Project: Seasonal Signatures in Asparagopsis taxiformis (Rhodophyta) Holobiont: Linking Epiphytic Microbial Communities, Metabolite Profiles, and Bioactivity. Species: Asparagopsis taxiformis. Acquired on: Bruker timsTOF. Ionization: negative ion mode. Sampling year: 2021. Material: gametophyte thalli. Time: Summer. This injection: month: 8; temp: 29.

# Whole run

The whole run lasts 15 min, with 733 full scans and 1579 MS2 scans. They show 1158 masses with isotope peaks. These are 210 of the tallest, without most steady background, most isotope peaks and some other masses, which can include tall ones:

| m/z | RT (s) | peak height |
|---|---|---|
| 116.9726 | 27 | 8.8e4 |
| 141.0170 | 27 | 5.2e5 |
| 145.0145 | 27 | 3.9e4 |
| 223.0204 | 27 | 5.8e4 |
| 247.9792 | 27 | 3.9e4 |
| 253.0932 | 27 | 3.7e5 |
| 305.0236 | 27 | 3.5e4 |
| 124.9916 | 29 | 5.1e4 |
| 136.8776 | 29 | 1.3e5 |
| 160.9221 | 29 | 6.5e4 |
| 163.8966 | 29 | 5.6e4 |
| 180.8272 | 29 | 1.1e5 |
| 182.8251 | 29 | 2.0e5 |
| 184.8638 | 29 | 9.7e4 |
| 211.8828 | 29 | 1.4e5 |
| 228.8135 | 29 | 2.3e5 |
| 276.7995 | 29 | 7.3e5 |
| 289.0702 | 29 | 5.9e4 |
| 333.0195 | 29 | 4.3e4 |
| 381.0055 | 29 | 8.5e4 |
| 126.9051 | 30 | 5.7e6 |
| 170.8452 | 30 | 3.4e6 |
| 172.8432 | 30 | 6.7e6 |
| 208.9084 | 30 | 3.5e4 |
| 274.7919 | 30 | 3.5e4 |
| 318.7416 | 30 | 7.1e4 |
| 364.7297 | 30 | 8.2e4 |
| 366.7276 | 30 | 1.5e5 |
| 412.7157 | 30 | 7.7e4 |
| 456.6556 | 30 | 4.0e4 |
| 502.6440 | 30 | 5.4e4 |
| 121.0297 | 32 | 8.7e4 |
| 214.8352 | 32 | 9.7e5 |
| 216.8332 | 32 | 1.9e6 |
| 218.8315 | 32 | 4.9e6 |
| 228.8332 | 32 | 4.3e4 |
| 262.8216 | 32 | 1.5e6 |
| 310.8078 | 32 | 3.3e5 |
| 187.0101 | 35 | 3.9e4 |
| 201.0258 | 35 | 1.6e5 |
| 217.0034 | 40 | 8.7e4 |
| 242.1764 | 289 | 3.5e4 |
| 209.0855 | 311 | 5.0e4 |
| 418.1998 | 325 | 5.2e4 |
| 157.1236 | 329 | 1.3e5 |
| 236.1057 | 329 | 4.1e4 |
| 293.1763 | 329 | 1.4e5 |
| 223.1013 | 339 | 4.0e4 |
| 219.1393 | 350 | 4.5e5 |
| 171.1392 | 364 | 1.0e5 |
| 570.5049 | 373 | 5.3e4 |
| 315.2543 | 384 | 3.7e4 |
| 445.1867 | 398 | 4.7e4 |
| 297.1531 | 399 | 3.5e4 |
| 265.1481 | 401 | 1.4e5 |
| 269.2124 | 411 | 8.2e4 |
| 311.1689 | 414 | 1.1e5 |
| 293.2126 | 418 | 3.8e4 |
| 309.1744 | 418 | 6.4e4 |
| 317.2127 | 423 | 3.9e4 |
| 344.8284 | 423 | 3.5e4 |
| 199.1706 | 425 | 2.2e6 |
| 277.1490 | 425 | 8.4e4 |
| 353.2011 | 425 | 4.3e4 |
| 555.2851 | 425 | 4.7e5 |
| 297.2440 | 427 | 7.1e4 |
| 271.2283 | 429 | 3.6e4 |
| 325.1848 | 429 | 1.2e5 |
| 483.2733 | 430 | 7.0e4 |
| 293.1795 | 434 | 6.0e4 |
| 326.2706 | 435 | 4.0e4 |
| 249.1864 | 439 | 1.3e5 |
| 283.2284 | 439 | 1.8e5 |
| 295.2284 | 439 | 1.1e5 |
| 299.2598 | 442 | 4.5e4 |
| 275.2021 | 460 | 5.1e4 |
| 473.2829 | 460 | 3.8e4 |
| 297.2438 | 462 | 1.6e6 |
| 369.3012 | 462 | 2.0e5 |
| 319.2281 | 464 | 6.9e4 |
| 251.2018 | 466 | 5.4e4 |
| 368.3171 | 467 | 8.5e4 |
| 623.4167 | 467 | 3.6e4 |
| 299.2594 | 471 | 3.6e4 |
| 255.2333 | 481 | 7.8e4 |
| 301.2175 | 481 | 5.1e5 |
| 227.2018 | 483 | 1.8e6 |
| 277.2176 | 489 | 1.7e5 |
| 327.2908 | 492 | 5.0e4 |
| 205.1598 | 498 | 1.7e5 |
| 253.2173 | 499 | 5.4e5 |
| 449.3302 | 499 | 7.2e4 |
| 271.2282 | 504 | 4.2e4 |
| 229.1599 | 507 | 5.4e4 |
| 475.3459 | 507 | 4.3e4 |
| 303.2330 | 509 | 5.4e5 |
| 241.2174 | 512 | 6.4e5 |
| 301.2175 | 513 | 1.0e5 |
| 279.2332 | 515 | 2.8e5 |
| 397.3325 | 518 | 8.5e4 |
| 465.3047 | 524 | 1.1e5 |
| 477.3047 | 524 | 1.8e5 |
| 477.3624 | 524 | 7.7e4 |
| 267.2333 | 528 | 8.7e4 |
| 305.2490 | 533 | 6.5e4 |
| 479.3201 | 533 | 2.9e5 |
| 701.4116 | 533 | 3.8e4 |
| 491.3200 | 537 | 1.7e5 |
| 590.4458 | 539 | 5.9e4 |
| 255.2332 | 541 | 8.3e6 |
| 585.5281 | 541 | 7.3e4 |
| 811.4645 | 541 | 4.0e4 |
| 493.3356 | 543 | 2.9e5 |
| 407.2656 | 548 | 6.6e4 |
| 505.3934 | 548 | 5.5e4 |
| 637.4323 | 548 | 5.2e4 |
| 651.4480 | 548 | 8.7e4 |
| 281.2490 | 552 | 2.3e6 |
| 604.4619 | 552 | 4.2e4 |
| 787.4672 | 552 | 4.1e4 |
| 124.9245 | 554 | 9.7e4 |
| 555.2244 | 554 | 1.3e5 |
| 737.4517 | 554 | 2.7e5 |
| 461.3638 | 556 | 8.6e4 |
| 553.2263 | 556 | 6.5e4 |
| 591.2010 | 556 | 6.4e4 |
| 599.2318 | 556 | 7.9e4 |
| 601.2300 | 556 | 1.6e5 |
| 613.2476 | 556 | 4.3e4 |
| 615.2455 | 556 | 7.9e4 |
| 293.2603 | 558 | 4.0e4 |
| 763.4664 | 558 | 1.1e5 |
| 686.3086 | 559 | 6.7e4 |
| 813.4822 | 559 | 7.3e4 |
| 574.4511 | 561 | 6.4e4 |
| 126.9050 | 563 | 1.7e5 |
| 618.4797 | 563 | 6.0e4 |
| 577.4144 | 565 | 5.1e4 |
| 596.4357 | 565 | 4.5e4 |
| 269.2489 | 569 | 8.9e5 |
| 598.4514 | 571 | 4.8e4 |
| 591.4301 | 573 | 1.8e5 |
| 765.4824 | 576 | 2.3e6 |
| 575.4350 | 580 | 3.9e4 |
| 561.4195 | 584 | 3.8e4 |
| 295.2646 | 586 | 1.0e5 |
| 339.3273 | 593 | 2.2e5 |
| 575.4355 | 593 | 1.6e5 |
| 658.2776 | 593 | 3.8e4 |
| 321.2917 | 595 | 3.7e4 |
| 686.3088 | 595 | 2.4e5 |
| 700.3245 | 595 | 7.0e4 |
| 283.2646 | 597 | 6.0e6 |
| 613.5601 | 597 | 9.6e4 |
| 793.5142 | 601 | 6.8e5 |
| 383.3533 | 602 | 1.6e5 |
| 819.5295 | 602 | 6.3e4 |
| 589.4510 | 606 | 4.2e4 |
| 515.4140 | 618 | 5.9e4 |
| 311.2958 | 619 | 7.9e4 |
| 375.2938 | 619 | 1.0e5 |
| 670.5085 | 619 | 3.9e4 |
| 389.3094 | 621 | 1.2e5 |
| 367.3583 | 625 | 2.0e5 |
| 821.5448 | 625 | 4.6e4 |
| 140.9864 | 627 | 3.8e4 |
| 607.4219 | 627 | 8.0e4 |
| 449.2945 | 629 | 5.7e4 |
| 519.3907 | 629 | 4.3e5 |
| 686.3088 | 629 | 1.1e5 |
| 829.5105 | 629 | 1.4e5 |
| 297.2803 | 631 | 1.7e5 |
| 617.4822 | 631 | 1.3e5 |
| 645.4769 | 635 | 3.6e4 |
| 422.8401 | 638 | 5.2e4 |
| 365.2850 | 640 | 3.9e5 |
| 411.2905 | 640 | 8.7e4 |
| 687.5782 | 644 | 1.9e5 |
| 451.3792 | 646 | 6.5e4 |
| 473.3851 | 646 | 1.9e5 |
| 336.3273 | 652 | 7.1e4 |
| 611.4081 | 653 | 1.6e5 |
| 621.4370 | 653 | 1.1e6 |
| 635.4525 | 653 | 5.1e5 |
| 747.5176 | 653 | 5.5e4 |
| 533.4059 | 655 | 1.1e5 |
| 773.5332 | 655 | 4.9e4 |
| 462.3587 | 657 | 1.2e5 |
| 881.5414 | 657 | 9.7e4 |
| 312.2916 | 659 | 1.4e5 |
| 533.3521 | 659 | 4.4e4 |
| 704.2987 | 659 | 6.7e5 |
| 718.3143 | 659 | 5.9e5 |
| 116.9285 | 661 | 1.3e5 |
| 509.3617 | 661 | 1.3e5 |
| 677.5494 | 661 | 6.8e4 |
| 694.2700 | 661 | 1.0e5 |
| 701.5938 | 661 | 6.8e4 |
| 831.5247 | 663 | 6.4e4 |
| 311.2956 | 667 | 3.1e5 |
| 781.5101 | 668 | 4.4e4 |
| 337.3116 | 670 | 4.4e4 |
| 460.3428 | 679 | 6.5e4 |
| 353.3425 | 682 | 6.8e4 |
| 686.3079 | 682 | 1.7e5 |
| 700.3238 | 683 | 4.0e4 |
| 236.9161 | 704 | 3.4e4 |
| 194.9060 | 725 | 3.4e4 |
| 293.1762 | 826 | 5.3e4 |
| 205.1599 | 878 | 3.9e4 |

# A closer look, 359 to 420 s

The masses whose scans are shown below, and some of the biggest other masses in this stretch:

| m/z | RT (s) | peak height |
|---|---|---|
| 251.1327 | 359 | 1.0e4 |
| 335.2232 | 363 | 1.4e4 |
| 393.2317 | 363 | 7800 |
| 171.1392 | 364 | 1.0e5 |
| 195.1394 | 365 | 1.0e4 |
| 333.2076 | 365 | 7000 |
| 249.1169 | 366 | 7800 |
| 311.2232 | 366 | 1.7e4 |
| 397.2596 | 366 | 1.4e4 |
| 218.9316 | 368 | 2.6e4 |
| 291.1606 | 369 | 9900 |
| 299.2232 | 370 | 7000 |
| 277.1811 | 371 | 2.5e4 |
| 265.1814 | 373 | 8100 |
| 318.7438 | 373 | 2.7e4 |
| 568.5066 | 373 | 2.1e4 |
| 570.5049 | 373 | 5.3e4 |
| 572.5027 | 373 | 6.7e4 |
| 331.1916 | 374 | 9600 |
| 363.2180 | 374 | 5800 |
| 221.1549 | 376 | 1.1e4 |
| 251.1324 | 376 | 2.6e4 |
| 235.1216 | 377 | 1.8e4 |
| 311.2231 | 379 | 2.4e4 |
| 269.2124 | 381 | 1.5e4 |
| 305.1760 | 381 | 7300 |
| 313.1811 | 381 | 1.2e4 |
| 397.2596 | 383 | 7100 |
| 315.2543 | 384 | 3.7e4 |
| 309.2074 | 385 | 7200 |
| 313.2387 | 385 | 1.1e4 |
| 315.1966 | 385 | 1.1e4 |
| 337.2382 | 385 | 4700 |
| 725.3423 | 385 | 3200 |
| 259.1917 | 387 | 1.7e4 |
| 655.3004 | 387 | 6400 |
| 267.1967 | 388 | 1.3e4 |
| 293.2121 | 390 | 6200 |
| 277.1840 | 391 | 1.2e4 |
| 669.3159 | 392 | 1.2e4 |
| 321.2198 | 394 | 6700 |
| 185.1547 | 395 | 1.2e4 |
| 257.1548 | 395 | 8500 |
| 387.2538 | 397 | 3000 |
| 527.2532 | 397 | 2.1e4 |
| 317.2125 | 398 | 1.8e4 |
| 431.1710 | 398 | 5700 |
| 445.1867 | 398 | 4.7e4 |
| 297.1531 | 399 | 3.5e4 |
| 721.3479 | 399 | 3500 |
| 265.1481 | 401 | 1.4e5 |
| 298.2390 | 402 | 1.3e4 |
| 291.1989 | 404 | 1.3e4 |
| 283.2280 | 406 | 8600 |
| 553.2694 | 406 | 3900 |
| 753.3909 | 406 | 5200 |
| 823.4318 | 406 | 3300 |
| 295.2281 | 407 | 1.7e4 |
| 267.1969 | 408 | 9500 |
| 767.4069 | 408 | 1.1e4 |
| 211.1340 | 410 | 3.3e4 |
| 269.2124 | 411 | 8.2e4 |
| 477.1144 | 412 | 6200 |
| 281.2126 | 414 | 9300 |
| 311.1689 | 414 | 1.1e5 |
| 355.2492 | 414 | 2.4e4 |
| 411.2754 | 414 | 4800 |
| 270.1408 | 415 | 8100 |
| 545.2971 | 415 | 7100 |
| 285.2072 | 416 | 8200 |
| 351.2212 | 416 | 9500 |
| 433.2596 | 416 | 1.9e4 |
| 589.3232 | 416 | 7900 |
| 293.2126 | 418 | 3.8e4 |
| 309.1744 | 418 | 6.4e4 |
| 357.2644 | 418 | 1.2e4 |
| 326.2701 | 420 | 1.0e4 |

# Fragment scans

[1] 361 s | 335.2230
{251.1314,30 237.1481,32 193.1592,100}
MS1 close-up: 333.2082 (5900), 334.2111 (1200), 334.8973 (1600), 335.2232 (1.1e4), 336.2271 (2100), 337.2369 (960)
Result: Composition C20H31O4-; not identified further. This scan alone may not settle the call.
Fragment ions:
- m/z 193.1592 C13H21O-

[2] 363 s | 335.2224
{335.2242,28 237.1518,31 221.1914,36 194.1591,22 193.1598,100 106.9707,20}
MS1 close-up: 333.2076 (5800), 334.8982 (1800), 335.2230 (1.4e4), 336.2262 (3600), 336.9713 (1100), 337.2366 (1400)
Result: Composition C20H31O4-; not identified further.
Fragment ions:
- m/z 335.2242 C20H31O4- precursor
- m/z 221.1914 C15H25O-
- m/z 193.1598 C13H21O-

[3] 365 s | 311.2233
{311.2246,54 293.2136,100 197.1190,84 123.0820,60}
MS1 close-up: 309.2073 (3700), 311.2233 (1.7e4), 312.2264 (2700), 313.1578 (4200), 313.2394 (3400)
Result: C18H31O4-; most likely C18H32O4 as [M-H]-. No structure assigned. Likely class: Fatty Acyls.
Fragment ions:
- m/z 311.2246 C18H31O4- precursor
- m/z 293.2136 C18H29O3- loss of H2O
- m/z 197.1190 C11H17O3-
- m/z 123.0820 C8H11O-

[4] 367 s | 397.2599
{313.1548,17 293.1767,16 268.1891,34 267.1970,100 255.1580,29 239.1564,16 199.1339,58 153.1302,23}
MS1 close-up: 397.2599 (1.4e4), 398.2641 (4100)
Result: Tentative composition C22H37O6-.
Fragment ions:
- m/z 293.1767 C17H25O4-
- m/z 267.1970 C16H27O3-
- m/z 199.1339 C11H19O3-

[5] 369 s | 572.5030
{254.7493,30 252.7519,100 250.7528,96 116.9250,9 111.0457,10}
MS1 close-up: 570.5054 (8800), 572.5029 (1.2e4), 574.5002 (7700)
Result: Likely inorganic or metal-containing ion.

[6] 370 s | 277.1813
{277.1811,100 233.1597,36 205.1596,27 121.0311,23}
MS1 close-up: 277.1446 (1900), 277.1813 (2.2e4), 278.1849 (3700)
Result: Composition C17H25O3-; not identified further. This scan alone may not settle the call.

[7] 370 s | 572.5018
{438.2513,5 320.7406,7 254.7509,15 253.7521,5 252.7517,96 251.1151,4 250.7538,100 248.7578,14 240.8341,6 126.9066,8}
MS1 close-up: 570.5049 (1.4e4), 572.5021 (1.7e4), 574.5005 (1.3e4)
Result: Likely inorganic or metal-containing ion.

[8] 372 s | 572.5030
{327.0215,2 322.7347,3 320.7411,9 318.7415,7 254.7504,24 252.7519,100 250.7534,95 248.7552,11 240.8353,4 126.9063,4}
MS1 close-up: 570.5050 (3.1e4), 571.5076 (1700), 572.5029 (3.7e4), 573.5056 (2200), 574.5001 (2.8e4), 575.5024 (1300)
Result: Likely inorganic or metal-containing ion.

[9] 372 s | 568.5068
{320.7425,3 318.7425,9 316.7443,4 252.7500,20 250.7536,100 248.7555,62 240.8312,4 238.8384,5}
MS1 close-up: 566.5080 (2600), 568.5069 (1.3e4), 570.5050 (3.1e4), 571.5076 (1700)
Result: Likely inorganic or metal-containing ion.

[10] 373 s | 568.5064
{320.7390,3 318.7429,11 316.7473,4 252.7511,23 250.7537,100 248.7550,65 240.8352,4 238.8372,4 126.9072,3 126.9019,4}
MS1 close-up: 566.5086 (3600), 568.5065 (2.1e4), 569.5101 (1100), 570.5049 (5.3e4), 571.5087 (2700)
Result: Likely inorganic or metal-containing ion.

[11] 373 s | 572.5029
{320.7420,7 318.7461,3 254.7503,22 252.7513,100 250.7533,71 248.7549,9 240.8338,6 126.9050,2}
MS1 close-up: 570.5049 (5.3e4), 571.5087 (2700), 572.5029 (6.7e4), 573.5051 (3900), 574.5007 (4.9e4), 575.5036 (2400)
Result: Likely inorganic or metal-containing ion.

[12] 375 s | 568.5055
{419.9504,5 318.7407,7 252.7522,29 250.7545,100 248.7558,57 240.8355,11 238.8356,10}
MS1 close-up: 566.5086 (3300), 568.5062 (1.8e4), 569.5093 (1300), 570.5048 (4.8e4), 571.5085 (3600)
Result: Likely inorganic or metal-containing ion.

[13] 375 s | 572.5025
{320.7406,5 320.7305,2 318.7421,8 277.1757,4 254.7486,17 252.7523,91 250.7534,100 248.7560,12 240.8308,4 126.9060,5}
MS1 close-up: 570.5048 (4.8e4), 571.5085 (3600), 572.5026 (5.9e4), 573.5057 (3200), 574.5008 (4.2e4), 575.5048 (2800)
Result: Likely inorganic or metal-containing ion.

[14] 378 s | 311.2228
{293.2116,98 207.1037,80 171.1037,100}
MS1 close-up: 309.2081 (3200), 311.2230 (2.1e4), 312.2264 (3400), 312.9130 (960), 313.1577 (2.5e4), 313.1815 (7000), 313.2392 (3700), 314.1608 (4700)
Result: C18H31O4-; most likely C18H32O4 as [M-H]-. No structure assigned. This scan alone may not settle the call.
Fragment ions:
- m/z 293.2116 C18H29O3- loss of H2O
- m/z 171.1037 C9H15O3-

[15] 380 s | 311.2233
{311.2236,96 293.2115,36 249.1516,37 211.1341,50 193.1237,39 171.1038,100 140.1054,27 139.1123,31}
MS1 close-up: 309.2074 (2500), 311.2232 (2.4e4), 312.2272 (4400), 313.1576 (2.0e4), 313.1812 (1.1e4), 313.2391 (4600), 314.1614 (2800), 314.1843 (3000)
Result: C18H31O4-; most likely C18H32O4 as [M-H]-. No structure assigned.

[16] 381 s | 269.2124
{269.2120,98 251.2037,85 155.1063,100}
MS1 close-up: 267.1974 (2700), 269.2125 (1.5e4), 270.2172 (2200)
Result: Composition C16H29O3-; not identified further. This scan alone may not settle the call.

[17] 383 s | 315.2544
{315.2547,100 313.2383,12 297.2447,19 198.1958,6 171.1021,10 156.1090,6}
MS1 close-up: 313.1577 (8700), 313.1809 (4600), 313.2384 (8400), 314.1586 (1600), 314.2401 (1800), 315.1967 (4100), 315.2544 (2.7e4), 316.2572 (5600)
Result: C18H35O4-; most likely C18H36O4 as [M-H]-. No structure assigned. Likely class: Fatty Acyls.
Fragment ions:
- m/z 315.2547 C18H35O4- precursor
- m/z 297.2447 C18H33O3- loss of H2O
- m/z 171.1021 C9H15O3-
Possible structures for C18H36O4 [M-H]- (probability):
- 9,12-dihydroxy stearic acid, CCCCCCC(O)CCC(O)CCCCCCCC(=O)O: 0.26
- 11,12-dihydroxyoctadecanoic acid, CCCCCCC(O)C(O)CCCCCCCCCC(=O)O: 0.06
- 10,11-dihydroxy stearic acid, CCCCCCCC(O)C(O)CCCCCCCCC(=O)O: 0.06
- 9,10-Dihydroxystearic acid, CCCCCCCCC(O)C(O)CCCCCCCC(=O)O: 0.05
- 12,13-dihydroxy stearic acid, CCCCCC(O)C(O)CCCCCCCCCCC(=O)O: 0.05
- other: 0.52

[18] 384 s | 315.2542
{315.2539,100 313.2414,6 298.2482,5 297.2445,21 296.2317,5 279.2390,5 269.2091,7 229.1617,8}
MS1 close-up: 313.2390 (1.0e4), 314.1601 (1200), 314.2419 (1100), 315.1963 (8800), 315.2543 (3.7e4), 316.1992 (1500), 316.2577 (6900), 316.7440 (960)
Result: [M-H]- of C18H36O4; a weak lead is 9,10-Dihydroxystearic acid, CCCCCCCCC(O)C(O)CCCCCCCC(=O)O or something close to it.

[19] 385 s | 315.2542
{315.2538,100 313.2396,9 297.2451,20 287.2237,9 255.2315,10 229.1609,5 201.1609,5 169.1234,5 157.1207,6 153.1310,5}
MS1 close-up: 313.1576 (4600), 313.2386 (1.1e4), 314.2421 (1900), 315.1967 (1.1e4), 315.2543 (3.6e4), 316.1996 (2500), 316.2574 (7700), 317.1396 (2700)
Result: Composition C18H35O4-; not identified further.

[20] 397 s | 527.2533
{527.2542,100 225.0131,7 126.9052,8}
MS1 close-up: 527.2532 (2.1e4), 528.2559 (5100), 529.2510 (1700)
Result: Composition C23H43O11S-; not identified further. This scan alone may not settle the call.

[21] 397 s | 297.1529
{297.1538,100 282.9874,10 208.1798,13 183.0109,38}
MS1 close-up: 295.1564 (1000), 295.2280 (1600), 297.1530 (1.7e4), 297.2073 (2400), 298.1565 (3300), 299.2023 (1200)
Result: Composition C16H25O3S-; not identified further. This scan alone may not settle the call.

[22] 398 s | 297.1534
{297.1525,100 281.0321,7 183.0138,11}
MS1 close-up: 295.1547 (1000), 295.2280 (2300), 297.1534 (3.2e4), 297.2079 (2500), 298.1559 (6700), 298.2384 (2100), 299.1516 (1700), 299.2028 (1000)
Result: Composition C16H25O3S-; not identified further. This scan alone may not settle the call.

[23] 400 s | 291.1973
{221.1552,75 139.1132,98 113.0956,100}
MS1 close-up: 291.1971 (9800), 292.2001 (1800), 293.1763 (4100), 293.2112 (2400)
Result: Composition C18H27O3-; not identified further.
Fragment ions:
- m/z 221.1552 C14H21O2- loss of C4H6O
- m/z 139.1132 C9H15O-

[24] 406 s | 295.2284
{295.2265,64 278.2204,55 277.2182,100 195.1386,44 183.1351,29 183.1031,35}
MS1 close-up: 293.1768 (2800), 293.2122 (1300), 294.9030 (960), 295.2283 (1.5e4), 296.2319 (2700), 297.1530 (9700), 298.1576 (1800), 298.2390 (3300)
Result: C18H31O3-; most likely C18H32O3 as [M-H]-. No structure assigned. Likely class: Fatty Acyls.
Fragment ions:
- m/z 295.2265 C18H31O3- precursor
- m/z 277.2182 C18H29O2- loss of H2O
- m/z 195.1386 C12H19O2-
- m/z 183.1031 C10H15O3-

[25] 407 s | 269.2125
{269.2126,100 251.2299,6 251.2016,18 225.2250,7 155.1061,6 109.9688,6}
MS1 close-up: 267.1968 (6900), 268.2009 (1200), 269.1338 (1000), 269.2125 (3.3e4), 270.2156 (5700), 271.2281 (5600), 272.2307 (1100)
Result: Composition C16H29O3-; not identified further.

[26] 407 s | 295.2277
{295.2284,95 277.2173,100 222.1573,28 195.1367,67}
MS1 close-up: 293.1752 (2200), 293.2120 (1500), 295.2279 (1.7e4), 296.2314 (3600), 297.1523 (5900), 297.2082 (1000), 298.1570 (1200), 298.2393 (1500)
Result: A weak lead: FA 18:2;O, C18H32O3, [M-H]-.
Fragment ions:
- m/z 295.2284 C18H31O3- precursor
- m/z 277.2173 C18H29O2- loss of H2O

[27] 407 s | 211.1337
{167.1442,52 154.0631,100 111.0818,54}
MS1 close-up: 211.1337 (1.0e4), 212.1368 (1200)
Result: C12H19O3-; most likely C12H20O3 as [M-H]-. No structure assigned.
Fragment ions:
- m/z 167.1442 C11H19O- loss of CO2
- m/z 154.0631 C8H10O3-•
- m/z 111.0818 C7H11O-
Possible structures for C12H20O3 [M-H]- (probability):
- 2-tert-butyl-5,5-dimethyl-4-oxohex-2-enoic acid, CC(C)(C)C(=O)C=C(C(=O)O)C(C)(C)C: 0.06
- 3,3-bis(2-methylpropyl)oxolane-2,5-dione, CC(C)CC1(CC(C)C)CC(=O)OC1=O: 0.06
- 3,5-ditert-butyl-5-hydroxyfuran-2-one, CC(C)(C)C1=CC(O)(C(C)(C)C)OC1=O: 0.06
- 3,4-ditert-butyloxolane-2,5-dione, CC(C)(C)C1C(=O)OC(=O)C1C(C)(C)C: 0.03
- other: 0.79

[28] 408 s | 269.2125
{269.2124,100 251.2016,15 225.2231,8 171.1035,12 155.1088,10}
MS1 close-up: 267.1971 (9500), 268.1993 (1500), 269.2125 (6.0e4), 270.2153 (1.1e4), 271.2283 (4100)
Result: Composition C16H29O3-; not identified further. Likely class: Fatty Acyls.
Fragment ions:
- m/z 269.2124 C16H29O3- precursor
- m/z 251.2016 C16H27O2- loss of H2O
- m/z 225.2231 C15H29O- loss of CO2
- m/z 171.1035 C9H15O3- loss of C7H14
- m/z 155.1088 C9H15O2-

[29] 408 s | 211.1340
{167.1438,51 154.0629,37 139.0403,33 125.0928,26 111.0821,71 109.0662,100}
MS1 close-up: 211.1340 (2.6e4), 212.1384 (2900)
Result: C12H19O3-; most likely C12H20O3 as [M-H]-. No structure assigned.
Fragment ions:
- m/z 167.1438 C11H19O- loss of CO2
- m/z 154.0629 C8H10O3-•
- m/z 139.0403 C7H7O3- loss of C5H12
- m/z 111.0821 C7H11O-
- m/z 109.0662 C7H9O-
Possible structures for C12H20O3 [M-H]- (probability):
- 2-tert-butyl-5,5-dimethyl-4-oxohex-2-enoic acid, CC(C)(C)C(=O)C=C(C(=O)O)C(C)(C)C: 0.06
- 3,3-bis(2-methylpropyl)oxolane-2,5-dione, CC(C)CC1(CC(C)C)CC(=O)OC1=O: 0.06
- 3,5-ditert-butyl-5-hydroxyfuran-2-one, CC(C)(C)C1=CC(O)(C(C)(C)C)OC1=O: 0.06
- 3,4-ditert-butyloxolane-2,5-dione, CC(C)(C)C1C(=O)OC(=O)C1C(C)(C)C: 0.03
- other: 0.79

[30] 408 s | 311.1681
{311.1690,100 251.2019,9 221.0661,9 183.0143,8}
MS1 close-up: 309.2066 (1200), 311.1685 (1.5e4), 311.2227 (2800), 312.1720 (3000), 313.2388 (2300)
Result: Composition C17H27O3S-; not identified further. This scan alone may not settle the call.

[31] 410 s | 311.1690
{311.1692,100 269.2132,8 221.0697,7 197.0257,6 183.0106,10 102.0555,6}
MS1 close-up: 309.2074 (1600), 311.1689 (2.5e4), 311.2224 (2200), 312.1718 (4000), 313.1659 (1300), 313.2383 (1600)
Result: Tentative composition C17H27O3S-.

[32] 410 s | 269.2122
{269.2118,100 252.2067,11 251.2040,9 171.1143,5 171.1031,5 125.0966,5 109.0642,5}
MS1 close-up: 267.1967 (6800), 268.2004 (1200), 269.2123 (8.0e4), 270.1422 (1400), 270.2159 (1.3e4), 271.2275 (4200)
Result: Composition C16H29O3-; not identified further. This scan alone may not settle the call.

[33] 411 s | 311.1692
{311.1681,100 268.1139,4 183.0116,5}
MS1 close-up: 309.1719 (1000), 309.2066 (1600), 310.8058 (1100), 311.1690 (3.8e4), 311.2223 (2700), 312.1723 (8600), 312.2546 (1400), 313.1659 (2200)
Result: C17H27O3S-; most likely C17H28O3S as [M-H]-. No structure assigned. This scan alone may not settle the call.
Fragment ions:
- m/z 311.1681 C17H27O3S- precursor
- m/z 268.1139 C14H20O3S-•
- m/z 183.0116 C8H7O3S-
Possible structures for C17H28O3S [M-H]- (probability):
- 4-undecan-3-ylbenzenesulfonic acid, CCCCCCCCC(CC)c1ccc(S(=O)(=O)O)cc1: 0.22
- 4-undecylbenzenesulfonic acid, CCCCCCCCCCCc1ccc(S(=O)(=O)O)cc1: 0.10
- C11-LAS, CCCCCCC(CCCC)c1ccc(S(=O)(=O)O)cc1: 0.05
- 4-undecan-2-ylbenzenesulfonic acid, CCCCCCCCCC(C)c1ccc(S(=O)(=O)O)cc1: 0.03
- other: 0.60

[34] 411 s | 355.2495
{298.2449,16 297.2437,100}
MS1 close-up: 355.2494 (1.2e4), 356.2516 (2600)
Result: Composition C20H35O5-; not identified further.
Fragment ions:
- m/z 297.2437 C18H33O3- loss of C2H2O2

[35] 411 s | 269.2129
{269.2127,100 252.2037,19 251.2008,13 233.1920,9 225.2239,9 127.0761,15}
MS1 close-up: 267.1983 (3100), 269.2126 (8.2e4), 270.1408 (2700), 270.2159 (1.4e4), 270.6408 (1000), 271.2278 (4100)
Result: Composition C16H29O3-; not identified further.
Fragment ions:
- m/z 269.2127 C16H29O3- precursor
- m/z 251.2008 C16H27O2- loss of H2O
- m/z 233.1920 C16H25O- loss of 2 H2O
- m/z 127.0761 C7H11O2-

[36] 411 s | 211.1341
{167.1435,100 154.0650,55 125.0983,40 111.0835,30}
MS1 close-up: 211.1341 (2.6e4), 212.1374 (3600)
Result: Composition C12H19O3-; not identified further. This scan alone may not settle the call.

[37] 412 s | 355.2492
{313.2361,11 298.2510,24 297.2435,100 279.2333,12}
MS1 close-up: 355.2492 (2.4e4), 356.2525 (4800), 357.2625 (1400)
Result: Composition C20H35O5-; not identified further. Likely class: Fatty Acyls.
Fragment ions:
- m/z 297.2435 C18H33O3- loss of C2H2O2
- m/z 279.2333 C18H31O2- loss of C2H4O3

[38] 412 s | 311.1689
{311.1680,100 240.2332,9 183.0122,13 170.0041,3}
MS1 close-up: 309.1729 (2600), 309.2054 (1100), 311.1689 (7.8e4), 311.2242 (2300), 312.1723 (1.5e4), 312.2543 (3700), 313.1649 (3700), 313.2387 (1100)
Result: C17H27O3S-; most likely C17H28O3S as [M-H]-. No structure assigned. Likely class: Benzene and substituted derivatives.
Fragment ions:
- m/z 311.1680 C17H27O3S- precursor
- m/z 183.0122 C8H7O3S-
- m/z 170.0041 C7H6O3S-•
Possible structures for C17H28O3S [M-H]- (probability):
- 4-undecylbenzenesulfonic acid, CCCCCCCCCCCc1ccc(S(=O)(=O)O)cc1: 0.26
- 4-undecan-3-ylbenzenesulfonic acid, CCCCCCCCC(CC)c1ccc(S(=O)(=O)O)cc1: 0.12
- C11-LAS, CCCCCCC(CCCC)c1ccc(S(=O)(=O)O)cc1: 0.07
- 4-(4,8-dimethylnonyl)benzenesulfonic acid, CC(C)CCCC(C)CCCc1ccc(S(=O)(=O)O)cc1: 0.03
- other: 0.52

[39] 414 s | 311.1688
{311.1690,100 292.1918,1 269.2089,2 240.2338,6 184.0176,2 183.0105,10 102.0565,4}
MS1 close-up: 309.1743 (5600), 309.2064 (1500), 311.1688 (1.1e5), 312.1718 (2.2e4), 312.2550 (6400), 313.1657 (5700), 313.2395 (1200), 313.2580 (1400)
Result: Composition C17H27O3S-; not identified further. This scan alone may not settle the call.

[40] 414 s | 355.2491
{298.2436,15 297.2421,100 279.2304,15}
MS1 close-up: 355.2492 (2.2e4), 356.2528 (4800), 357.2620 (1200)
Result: Composition C20H35O5-; not identified further. This scan alone may not settle the call.

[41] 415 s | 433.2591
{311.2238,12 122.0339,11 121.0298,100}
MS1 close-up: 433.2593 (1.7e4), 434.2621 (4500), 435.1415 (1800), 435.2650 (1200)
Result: Tentative composition C25H37O6-. This scan alone may not settle the call.
Fragment ions:
- m/z 311.2238 C18H31O4-
- m/z 121.0298 C7H5O2-

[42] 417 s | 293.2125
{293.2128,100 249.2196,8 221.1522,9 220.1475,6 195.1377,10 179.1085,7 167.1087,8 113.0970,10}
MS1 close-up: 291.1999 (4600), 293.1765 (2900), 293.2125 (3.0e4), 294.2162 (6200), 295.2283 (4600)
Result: C18H29O3-; most likely C18H30O3 as [M-H]-. No structure assigned. This scan alone may not settle the call.
Fragment ions:
- m/z 293.2128 C18H29O3- precursor
- m/z 220.1475 C14H20O2-•
- m/z 179.1085 C11H15O2-
- m/z 167.1087 C10H15O2-
- m/z 113.0970 C7H13O-

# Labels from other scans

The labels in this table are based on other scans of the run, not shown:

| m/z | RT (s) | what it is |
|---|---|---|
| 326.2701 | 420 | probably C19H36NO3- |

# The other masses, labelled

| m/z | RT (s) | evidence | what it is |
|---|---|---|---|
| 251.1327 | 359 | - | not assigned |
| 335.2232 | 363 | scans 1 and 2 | probably C20H31O4- |
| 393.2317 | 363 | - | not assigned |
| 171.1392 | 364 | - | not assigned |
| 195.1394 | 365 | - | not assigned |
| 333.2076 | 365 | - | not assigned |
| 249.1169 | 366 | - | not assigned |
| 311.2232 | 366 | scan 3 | probably C18H32O4 [M-H]- |
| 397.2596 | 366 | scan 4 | tentatively C22H37O6- |
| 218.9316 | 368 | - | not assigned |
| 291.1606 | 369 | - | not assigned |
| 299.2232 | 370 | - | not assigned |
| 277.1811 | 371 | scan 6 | probably C17H25O3- |
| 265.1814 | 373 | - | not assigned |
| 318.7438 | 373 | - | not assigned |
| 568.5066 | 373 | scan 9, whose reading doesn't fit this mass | not assigned |
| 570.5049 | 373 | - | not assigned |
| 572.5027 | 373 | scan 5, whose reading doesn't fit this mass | not assigned |
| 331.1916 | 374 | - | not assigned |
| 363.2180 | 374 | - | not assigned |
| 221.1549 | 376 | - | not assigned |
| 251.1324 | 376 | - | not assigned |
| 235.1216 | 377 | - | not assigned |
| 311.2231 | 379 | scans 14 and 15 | probably C18H32O4 [M-H]- |
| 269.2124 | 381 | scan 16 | probably C16H29O3- |
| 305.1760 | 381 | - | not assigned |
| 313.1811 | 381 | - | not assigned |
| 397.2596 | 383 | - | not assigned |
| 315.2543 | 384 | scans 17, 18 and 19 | tentatively 9,10-Dihydroxystearic acid or an isomer, C18H36O4 [M-H]- |
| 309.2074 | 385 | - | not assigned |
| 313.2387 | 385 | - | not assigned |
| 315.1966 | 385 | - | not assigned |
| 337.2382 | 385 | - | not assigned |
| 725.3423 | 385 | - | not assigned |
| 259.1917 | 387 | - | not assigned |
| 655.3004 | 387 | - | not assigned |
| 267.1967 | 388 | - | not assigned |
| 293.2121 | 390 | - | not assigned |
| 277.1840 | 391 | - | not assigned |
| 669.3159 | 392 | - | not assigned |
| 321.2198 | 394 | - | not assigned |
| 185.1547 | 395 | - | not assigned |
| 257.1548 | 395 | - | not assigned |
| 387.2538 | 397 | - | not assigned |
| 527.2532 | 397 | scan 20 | probably C23H43O11S- |
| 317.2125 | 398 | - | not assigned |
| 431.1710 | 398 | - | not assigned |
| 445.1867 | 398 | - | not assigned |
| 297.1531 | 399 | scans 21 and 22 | probably C16H25O3S- |
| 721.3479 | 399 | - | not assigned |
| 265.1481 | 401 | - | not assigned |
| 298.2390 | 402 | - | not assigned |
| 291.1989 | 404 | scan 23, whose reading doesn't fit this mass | not assigned |
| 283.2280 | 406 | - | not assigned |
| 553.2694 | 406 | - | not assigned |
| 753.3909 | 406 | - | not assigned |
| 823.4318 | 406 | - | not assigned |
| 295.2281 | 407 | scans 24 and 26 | tentatively FA 18:2;O, C18H32O3 [M-H]- |
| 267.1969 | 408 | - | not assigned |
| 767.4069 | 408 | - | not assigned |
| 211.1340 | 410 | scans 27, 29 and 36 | probably C12H20O3 [M-H]- |
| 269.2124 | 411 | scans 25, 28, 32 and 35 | probably C16H29O3- |
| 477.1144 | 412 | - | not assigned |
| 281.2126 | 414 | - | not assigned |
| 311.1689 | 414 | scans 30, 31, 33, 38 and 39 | probably C17H28O3S [M-H]- |
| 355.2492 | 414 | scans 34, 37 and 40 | C20H35O5- |
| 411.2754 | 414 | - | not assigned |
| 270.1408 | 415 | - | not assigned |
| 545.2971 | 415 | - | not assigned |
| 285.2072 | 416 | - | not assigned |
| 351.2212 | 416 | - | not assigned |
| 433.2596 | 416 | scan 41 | tentatively C25H37O6- |
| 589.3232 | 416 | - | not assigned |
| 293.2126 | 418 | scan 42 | probably C18H30O3 [M-H]- |
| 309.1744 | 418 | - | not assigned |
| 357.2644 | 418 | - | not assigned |